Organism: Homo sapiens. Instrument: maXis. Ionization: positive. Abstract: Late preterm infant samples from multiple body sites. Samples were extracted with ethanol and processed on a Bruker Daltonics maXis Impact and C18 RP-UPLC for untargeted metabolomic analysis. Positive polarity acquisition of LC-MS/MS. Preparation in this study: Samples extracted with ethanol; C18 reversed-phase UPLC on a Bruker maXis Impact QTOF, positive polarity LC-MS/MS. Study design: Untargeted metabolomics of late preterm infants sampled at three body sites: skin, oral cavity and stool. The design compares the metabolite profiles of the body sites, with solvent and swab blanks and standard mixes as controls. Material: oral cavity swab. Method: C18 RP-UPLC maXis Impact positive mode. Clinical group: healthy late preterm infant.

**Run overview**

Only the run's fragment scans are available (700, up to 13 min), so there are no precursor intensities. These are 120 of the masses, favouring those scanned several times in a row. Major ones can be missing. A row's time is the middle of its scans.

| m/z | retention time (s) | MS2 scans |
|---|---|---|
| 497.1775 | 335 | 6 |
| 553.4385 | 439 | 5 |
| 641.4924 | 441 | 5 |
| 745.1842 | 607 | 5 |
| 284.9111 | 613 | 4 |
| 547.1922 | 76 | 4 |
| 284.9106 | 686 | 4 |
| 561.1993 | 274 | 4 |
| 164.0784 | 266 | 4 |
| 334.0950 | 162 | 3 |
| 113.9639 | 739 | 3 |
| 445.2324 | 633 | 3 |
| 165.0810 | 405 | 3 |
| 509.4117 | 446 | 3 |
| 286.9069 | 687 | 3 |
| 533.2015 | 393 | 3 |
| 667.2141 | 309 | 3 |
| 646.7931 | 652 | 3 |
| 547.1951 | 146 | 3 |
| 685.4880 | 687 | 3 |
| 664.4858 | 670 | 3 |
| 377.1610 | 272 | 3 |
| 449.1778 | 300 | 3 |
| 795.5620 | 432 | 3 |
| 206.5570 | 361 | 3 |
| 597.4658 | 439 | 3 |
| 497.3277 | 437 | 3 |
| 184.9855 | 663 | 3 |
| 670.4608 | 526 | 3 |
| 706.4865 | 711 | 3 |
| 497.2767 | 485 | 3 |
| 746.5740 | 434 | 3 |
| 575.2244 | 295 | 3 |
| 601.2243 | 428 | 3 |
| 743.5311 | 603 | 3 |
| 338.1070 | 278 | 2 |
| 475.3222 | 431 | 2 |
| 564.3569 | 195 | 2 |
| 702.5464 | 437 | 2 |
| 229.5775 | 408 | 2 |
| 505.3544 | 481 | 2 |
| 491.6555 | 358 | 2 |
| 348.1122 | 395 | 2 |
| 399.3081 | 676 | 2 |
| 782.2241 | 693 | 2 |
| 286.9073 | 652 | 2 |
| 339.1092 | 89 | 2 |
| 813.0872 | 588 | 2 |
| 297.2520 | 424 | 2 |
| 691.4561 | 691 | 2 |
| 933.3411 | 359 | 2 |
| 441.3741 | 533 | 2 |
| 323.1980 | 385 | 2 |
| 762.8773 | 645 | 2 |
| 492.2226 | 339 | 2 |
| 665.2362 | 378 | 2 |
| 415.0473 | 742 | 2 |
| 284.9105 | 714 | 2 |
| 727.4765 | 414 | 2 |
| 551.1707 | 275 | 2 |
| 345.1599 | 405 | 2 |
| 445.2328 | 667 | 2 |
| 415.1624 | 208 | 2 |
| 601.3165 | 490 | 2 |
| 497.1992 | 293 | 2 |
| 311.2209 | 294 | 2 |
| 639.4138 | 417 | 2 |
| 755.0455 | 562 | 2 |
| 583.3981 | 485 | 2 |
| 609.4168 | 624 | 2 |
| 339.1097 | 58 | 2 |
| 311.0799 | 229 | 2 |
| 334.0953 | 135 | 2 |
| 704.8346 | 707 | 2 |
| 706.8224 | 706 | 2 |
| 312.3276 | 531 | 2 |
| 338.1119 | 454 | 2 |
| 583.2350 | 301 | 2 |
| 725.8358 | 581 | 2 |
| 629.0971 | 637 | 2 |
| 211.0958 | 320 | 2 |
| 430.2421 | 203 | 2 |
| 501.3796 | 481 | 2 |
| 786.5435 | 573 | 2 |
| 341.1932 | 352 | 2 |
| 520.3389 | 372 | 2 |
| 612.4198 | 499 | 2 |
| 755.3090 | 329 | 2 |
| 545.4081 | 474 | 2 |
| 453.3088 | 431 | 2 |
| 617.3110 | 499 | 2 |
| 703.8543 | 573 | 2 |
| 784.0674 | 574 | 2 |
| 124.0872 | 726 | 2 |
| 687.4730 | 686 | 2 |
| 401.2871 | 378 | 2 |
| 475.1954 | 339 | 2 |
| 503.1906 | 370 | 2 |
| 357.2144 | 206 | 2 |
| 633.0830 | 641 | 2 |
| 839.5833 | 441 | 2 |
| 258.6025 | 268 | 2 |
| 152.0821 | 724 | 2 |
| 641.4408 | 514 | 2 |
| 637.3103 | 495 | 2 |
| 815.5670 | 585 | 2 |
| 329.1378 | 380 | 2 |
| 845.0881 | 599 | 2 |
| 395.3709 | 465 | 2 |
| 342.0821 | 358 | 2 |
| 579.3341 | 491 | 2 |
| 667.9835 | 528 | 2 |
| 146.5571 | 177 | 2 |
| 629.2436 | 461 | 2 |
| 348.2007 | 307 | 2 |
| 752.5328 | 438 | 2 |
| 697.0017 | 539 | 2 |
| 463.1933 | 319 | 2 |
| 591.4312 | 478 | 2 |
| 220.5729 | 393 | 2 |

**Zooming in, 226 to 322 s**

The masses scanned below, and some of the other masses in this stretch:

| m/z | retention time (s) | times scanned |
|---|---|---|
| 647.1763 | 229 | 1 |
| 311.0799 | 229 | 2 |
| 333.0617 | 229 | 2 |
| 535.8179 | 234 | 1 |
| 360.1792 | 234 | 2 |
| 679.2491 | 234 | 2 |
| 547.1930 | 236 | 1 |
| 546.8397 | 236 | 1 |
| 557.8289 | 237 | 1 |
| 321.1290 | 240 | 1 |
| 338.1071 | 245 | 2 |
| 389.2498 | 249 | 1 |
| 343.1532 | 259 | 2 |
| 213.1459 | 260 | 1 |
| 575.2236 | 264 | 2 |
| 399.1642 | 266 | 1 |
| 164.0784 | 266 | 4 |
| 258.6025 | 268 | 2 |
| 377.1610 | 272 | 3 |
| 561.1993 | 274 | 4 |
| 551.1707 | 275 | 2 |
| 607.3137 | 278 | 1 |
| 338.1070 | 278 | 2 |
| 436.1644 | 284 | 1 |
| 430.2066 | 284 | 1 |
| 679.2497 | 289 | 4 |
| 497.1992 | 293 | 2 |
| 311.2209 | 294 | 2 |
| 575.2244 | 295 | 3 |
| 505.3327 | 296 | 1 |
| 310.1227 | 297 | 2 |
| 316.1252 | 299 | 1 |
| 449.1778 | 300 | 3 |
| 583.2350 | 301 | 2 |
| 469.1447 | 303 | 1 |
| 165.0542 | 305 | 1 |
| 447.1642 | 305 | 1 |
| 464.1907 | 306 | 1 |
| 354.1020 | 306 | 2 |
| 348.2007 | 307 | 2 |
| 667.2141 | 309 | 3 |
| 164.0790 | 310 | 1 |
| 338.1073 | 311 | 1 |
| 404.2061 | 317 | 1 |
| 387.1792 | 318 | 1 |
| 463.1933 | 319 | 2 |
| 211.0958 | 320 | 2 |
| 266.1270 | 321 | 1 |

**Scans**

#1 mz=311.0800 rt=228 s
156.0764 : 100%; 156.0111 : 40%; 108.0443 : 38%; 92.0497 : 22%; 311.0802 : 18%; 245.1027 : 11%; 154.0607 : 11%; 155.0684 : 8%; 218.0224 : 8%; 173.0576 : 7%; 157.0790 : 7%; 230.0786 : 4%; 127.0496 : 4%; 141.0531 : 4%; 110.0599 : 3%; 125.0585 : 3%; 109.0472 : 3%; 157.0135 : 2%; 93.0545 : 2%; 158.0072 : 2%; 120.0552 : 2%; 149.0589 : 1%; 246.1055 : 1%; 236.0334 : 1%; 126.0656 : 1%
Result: Likely Sulfadimethoxine, COc1cc(NS(=O)(=O)c2ccc(N)cc2)nc(OC)n1 (C12H14N4O4S, [M+H]+). Confidence 0.79. Class: Benzene and substituted derivatives.
Peak formulas, by exact mass:
- 311.0802 precursor
- 245.1027 C12H13N4O2+ loss of H2O2S
- 173.0576 C6H9N2O4+ loss of C6H6N2S
- 156.0764 C6H10N3O2+ loss of C6H5NO2S
- 156.0111 C6H6NO2S+ loss of C6H9N3O2
- 154.0607 C6H8N3O2+ loss of C6H7NO2S
- 108.0443 C6H6NO+
- 92.0497 C6H6N+
Candidates for C12H14N4O4S [M+H]+, with the chance of each:
- 79% Sulfadimethoxine, COc1cc(NS(=O)(=O)c2ccc(N)cc2)nc(OC)n1
- 9% sulphamoprine, COc1cc(OC)nc(NS(=O)(=O)c2ccc(N)cc2)n1
- 5% Sulfadoxine, COc1ncnc(NS(=O)(=O)c2ccc(N)cc2)c1OC
- 7% other

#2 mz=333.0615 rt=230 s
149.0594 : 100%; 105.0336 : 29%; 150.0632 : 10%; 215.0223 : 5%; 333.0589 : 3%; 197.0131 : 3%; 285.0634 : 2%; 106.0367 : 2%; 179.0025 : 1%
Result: Appears at about the same time as scan 1, and the two masses fit one molecule, C12H14N4O4S, as [M+H]+ there and [M+Na]+ here. Likely Sulfadimethoxine, COc1cc(NS(=O)(=O)c2ccc(N)cc2)nc(OC)n1 (C12H14N4O4S, [M+Na]+). Confidence 0.72. Class: Benzene and substituted derivatives. This ion alone may not settle the call.
Peak formulas, by exact mass:
- 105.0336 C7H5O+

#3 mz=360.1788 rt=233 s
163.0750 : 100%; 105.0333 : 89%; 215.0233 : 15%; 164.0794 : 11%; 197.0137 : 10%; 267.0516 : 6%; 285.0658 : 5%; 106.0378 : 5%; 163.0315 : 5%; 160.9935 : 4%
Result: [M+NH4]+ of C20H22O5; best candidate, uncertain: Di(propylene glycol) dibenzoate, CC(COCC(C)OC(=O)c1ccccc1)OC(=O)c1ccccc1. Confidence 0.62. Class: Benzene and substituted derivatives.
Peak formulas, by exact mass:
- 163.0750 C10H11O2+ loss of C10H15NO3
- 105.0333 C7H5O+
Candidates for C20H22O5 [M+NH4]+, with the chance of each:
- 62% Di(propylene glycol) dibenzoate, CC(COCC(C)OC(=O)c1ccccc1)OC(=O)c1ccccc1
- 14% 2-(2-benzoyloxypropoxy)propyl benzoate, CC(COC(=O)c1ccccc1)OCC(C)OC(=O)c1ccccc1
- 6% 2-(1-benzoyloxypropan-2-yloxy)propyl benzoate, CC(COC(=O)c1ccccc1)OC(C)COC(=O)c1ccccc1
- 4% 3-(3-benzoyloxypropoxy)propyl benzoate, O=C(OCCCOCCCOC(=O)c1ccccc1)c1ccccc1
- 14% other

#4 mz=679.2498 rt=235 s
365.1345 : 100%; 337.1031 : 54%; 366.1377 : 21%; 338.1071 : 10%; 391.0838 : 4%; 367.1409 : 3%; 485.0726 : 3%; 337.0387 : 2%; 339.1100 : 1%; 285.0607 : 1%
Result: Candidate ion formulas, none certain: C29H43O18+ 0.14.

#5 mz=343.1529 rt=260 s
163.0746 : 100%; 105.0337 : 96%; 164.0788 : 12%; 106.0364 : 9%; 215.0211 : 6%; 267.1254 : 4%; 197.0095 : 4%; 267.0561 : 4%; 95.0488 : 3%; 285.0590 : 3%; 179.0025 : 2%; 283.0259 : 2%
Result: [M+H]+ of C20H22O5; best candidate, uncertain: Di(propylene glycol) dibenzoate, CC(COCC(C)OC(=O)c1ccccc1)OC(=O)c1ccccc1. Confidence 0.60. Class: Benzene and substituted derivatives.
Peak formulas, by exact mass:
- 267.1254 C14H19O5+ loss of C6H4
- 163.0746 C10H11O2+ loss of C10H12O3
- 105.0337 C7H5O+
Candidates for C20H22O5 [M+H]+, with the chance of each:
- 60% Di(propylene glycol) dibenzoate, CC(COCC(C)OC(=O)c1ccccc1)OC(=O)c1ccccc1
- 11% 2-(2-benzoyloxypropoxy)propyl benzoate, CC(COC(=O)c1ccccc1)OCC(C)OC(=O)c1ccccc1
- 10% 3-(3-benzoyloxypropoxy)propyl benzoate, O=C(OCCCOCCCOC(=O)c1ccccc1)c1ccccc1
- 9% 2-(1-benzoyloxypropan-2-yloxy)propyl benzoate, CC(COC(=O)c1ccccc1)OC(C)COC(=O)c1ccccc1
- 10% other

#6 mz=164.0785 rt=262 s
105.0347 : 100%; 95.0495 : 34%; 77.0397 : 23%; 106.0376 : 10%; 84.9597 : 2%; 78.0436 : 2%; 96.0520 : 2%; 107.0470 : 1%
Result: The ion is C10H11O2+. What was isolated is the M+1 isotope of that ion. Confidence 0.97.

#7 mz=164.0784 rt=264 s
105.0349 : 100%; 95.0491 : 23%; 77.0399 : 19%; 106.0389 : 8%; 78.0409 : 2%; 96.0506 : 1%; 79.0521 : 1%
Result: The ion is C10H11O2+. What was isolated is the M+1 isotope of that ion. Confidence 0.96.

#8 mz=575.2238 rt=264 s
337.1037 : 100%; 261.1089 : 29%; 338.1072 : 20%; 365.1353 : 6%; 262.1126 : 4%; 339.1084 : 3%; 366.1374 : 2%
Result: Best ion formula, uncertain: C31H36NaO9+. Confidence 0.60.
Peak formulas, by exact mass:
- 261.1089 C13H18NaO4+

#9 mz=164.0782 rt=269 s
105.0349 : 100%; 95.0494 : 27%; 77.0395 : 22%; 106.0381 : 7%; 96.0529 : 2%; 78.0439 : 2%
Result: The ion is C10H11O2+. What was isolated is the M+1 isotope of that ion. Confidence 0.95.

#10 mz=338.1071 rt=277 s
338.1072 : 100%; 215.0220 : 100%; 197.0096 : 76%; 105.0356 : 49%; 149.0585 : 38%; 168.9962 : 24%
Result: Best ion formula, uncertain: C18H18NaO5+. What was isolated is the M+1 isotope of that ion.

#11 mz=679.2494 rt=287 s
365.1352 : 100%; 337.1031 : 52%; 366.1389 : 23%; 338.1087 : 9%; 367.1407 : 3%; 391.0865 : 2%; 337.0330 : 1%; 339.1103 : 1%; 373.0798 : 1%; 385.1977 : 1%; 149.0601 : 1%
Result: Candidate ion formulas, none certain: C29H43O18+ 0.19.

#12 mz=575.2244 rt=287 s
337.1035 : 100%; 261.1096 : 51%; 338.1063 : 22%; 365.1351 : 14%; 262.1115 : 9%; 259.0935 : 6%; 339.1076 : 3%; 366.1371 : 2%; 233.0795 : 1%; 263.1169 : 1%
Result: Best ion formula, uncertain: C31H36NaO9+. Confidence 0.60.
Peak formulas, by exact mass:
- 337.1035 C18H18NaO5+
- 259.0935 C13H16NaO4+

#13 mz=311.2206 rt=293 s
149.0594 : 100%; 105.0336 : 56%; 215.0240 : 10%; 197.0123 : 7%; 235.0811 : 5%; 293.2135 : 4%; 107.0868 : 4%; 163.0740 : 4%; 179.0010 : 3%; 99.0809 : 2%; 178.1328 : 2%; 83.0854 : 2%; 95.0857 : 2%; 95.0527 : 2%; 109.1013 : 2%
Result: Ion C18H31O4+, likely [M+H]+ of C18H30O4; structure open. Confidence 0.78.
Peak formulas, by exact mass:
- 293.2135 C18H29O3+ loss of H2O
- 149.0594 C9H9O2+
- 107.0868 C8H11+
- 105.0336 C7H5O+

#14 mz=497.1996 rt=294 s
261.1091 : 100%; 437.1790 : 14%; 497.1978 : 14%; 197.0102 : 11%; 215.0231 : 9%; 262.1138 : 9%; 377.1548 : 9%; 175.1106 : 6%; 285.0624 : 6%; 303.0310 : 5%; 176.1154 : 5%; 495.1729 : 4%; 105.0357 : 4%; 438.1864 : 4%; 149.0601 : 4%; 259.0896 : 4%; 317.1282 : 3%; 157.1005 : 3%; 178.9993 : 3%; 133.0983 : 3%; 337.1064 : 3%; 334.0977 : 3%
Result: Ion C22H34NaO11+, likely [M+Na]+ of C22H34O11; structure open. This scan alone may not settle the call. Confidence 0.83.
Peak formulas, by exact mass:
- 497.1978 precursor
- 437.1790 C20H30NaO9+ loss of C2H4O2
- 377.1548 C18H26NaO7+ loss of C4H8O4
- 303.0310 C9H12NaO10+ loss of C13H22O
- 285.0624 C12H13O8+
- 261.1091 C13H18NaO4+
- 197.0102 C8H5O6+

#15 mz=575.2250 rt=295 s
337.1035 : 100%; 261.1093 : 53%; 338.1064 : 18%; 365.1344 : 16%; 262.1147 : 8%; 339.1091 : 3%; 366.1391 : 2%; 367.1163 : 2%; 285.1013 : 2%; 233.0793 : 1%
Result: Best ion formula, uncertain: C31H36NaO9+. Confidence 0.60.
Peak formulas, by exact mass:
- 365.1344 C20H22NaO5+
- 337.1035 C18H18NaO5+
- 261.1093 C13H18NaO4+

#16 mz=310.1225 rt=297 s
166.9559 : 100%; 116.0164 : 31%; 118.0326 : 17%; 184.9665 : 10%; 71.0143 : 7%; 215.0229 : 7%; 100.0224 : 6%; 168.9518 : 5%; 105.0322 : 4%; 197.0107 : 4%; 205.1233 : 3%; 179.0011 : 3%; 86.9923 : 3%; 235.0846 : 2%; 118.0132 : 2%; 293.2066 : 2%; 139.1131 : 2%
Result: Best ion formula, uncertain: C12H25NO4PS+. Confidence 0.67.
Peak formulas, by exact mass:
- 166.9559 C3H4O4PS+ loss of C9H21N
- 118.0326 C4H8NOS+ loss of C8H17O3P
- 116.0164 C4H6NOS+ loss of C8H19O3P
- 105.0322 C7H5O+
- 100.0224 C4H6NS+
Candidates for C12H24NO4PS [M+H]+, with the chance of each:
- 13% CCCCOP(=O)(OCCCC)SC=CC(=O)NC (in silico)
- 87% other

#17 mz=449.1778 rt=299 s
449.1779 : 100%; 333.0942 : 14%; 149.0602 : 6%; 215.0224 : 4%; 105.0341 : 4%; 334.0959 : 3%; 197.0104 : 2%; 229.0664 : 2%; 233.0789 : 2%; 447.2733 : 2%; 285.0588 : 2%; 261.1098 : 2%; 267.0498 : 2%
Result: Best ion formula, uncertain: C21H30NaO9+. Confidence 0.73.
Peak formulas, by exact mass:
- 449.1779 precursor
- 333.0942 C15H18NaO7+ loss of C6H12O2
- 197.0104 C8H5O6+
- 149.0602 C9H9O2+
- 105.0341 C7H5O+

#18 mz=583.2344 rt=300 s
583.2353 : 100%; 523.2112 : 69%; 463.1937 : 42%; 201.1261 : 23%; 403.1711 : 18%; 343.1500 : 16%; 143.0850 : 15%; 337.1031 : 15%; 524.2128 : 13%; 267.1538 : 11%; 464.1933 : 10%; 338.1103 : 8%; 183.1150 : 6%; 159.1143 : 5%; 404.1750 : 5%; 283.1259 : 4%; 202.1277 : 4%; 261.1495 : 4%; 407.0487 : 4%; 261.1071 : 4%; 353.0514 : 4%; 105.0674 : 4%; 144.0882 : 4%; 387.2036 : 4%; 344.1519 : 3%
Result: Ion C26H40NaO13+, likely [M+Na]+ of C26H40O13; structure open. Confidence 0.71.
Peak formulas, by exact mass:
- 583.2353 precursor
- 523.2112 C24H36NaO11+ loss of C2H4O2
- 403.1711 C20H28NaO7+ loss of C6H12O6
- 353.0514 C13H14NaO10+
- 343.1500 C18H24NaO5+

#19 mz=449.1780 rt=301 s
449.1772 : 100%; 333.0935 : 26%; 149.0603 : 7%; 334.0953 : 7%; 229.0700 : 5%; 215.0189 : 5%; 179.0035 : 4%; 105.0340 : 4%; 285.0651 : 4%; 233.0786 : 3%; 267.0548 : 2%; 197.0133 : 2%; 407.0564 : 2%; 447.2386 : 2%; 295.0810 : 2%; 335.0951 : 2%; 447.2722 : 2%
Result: Best ion formula, uncertain: C21H30NaO9+. This scan alone may not settle the call. Confidence 0.87.
Peak formulas, by exact mass:
- 449.1772 precursor
- 333.0935 C15H18NaO7+ loss of C6H12O2
- 149.0603 C9H9O2+
- 105.0340 C7H5O+

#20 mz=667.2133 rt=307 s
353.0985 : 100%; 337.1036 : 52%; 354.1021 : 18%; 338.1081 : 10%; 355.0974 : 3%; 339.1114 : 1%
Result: Candidate ion formulas, none certain: C27H39O19+ 0.14.

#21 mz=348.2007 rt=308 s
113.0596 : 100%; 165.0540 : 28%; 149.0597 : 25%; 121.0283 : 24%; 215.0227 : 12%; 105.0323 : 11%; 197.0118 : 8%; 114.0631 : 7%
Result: Likely Tetraethylene glycol dimethacrylate, C=C(C)C(=O)OCCOCCOCCOCCOC(=O)C(=C)C (C16H26O7, [M+NH4]+). Confidence 0.76.
Peak formulas, by exact mass:
- 165.0540 C9H9O3+
- 149.0597 C9H9O2+
- 121.0283 C7H5O2+
- 113.0596 C6H9O2+
- 105.0323 C7H5O+
Candidates for C16H26O7 [M+NH4]+, with the chance of each:
- 76% Tetraethylene glycol dimethacrylate, C=C(C)C(=O)OCCOCCOCCOCCOC(=O)C(=C)C
- 24% other

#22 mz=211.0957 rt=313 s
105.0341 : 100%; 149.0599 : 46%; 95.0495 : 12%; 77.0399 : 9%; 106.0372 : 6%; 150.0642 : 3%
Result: Likely 2-(2-Hydroxyethoxy)ethyl benzoate, O=C(OCCOCCO)c1ccccc1 (C11H14O4, [M+H]+). Confidence 0.75. Class: Benzene and substituted derivatives.
Peak formulas, by exact mass:
- 149.0599 C9H9O2+ loss of C2H6O2
- 105.0341 C7H5O+ benzoyl
- 95.0495 C6H7O+ loss of C5H8O3
- 77.0399 C6H5+ phenyl
Candidates for C11H14O4 [M+H]+, with the chance of each:
- 75% 2-(2-Hydroxyethoxy)ethyl benzoate, O=C(OCCOCCO)c1ccccc1
- 25% other

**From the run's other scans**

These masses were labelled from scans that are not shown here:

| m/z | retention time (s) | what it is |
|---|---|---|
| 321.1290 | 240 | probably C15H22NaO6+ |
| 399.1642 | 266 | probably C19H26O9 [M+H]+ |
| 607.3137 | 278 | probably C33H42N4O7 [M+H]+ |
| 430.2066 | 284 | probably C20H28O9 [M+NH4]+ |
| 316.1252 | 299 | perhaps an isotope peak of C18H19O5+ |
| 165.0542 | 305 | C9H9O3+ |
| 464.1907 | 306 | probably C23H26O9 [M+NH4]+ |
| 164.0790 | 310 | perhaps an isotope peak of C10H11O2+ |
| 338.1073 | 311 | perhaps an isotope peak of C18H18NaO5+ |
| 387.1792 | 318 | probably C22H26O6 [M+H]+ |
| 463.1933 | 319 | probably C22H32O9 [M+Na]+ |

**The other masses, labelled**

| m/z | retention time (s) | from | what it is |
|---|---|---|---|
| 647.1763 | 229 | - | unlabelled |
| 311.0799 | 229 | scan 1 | likely Sulfadimethoxine, C12H14N4O4S [M+H]+, often an added standard |
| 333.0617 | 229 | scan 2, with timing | probably [M+Na]+ of the molecule that gives 311.0799 (likely Sulfadimethoxine), often an added standard |
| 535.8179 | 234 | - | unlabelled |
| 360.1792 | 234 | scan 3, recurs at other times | tentatively Di(propylene glycol) dibenzoate, C20H22O5 [M+NH4]+, usually a lab contaminant (perhaps background, or a peak's tail) |
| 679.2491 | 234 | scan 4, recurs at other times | unlabelled (perhaps background, or a peak's tail) |
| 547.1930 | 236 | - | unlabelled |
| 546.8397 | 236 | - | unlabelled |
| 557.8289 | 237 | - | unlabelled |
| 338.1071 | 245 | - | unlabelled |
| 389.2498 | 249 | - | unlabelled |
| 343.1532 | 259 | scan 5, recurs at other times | tentatively Di(propylene glycol) dibenzoate, C20H22O5 [M+H]+, usually a lab contaminant (perhaps background, or a peak's tail) |
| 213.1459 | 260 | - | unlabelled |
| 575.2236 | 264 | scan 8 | tentatively C31H36NaO9+ |
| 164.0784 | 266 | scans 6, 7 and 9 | perhaps an isotope peak of C10H11O2+ |
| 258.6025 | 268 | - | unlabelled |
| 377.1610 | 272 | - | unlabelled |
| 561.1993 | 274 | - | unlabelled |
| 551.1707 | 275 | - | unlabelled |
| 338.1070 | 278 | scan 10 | perhaps an isotope peak of C18H18NaO5+ |
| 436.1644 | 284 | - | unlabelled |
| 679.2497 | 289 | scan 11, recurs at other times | unlabelled (perhaps background, or a peak's tail) |
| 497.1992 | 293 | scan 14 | probably C22H34O11 [M+Na]+ |
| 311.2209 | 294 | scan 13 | probably C18H30O4 [M+H]+ |
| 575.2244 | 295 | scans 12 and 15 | tentatively C31H36NaO9+ |
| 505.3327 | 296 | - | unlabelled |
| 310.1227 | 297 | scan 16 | tentatively C12H25NO4PS+ |
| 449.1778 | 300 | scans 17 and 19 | tentatively C21H30NaO9+ |
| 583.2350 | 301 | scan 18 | probably C26H40O13 [M+Na]+ |
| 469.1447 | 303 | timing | probably [M+Na]+ of the molecule that gives 464.1907 (C23H26O9) |
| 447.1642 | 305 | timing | probably [M+H]+ of the molecule that gives 464.1907 (C23H26O9) |
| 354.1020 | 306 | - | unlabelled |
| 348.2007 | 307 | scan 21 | likely Tetraethylene glycol dimethacrylate, C16H26O7 [M+NH4]+, usually a lab contaminant |
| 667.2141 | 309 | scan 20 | unlabelled |
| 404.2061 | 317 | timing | probably [M+NH4]+ of the molecule that gives 387.1792 (C22H26O6) |
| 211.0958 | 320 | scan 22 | likely 2-(2-Hydroxyethoxy)ethyl benzoate, C11H14O4 [M+H]+, usually a lab contaminant |
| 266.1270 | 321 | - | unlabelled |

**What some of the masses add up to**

- At 229 s, 2 masses probably come from one molecule, likely Sulfadimethoxine (C12H14N4O4S), often an added standard: 311.0799 [M+H]+ and 333.0617 [M+Na]+.
- At 306 s, 3 masses probably come from one molecule, C23H26O9: 464.1907 [M+NH4]+, 447.1642 [M+H]+ and 469.1447 [M+Na]+.
- At 318 s, 2 masses probably come from one molecule, C22H26O6: 387.1792 [M+H]+ and 404.2061 [M+NH4]+.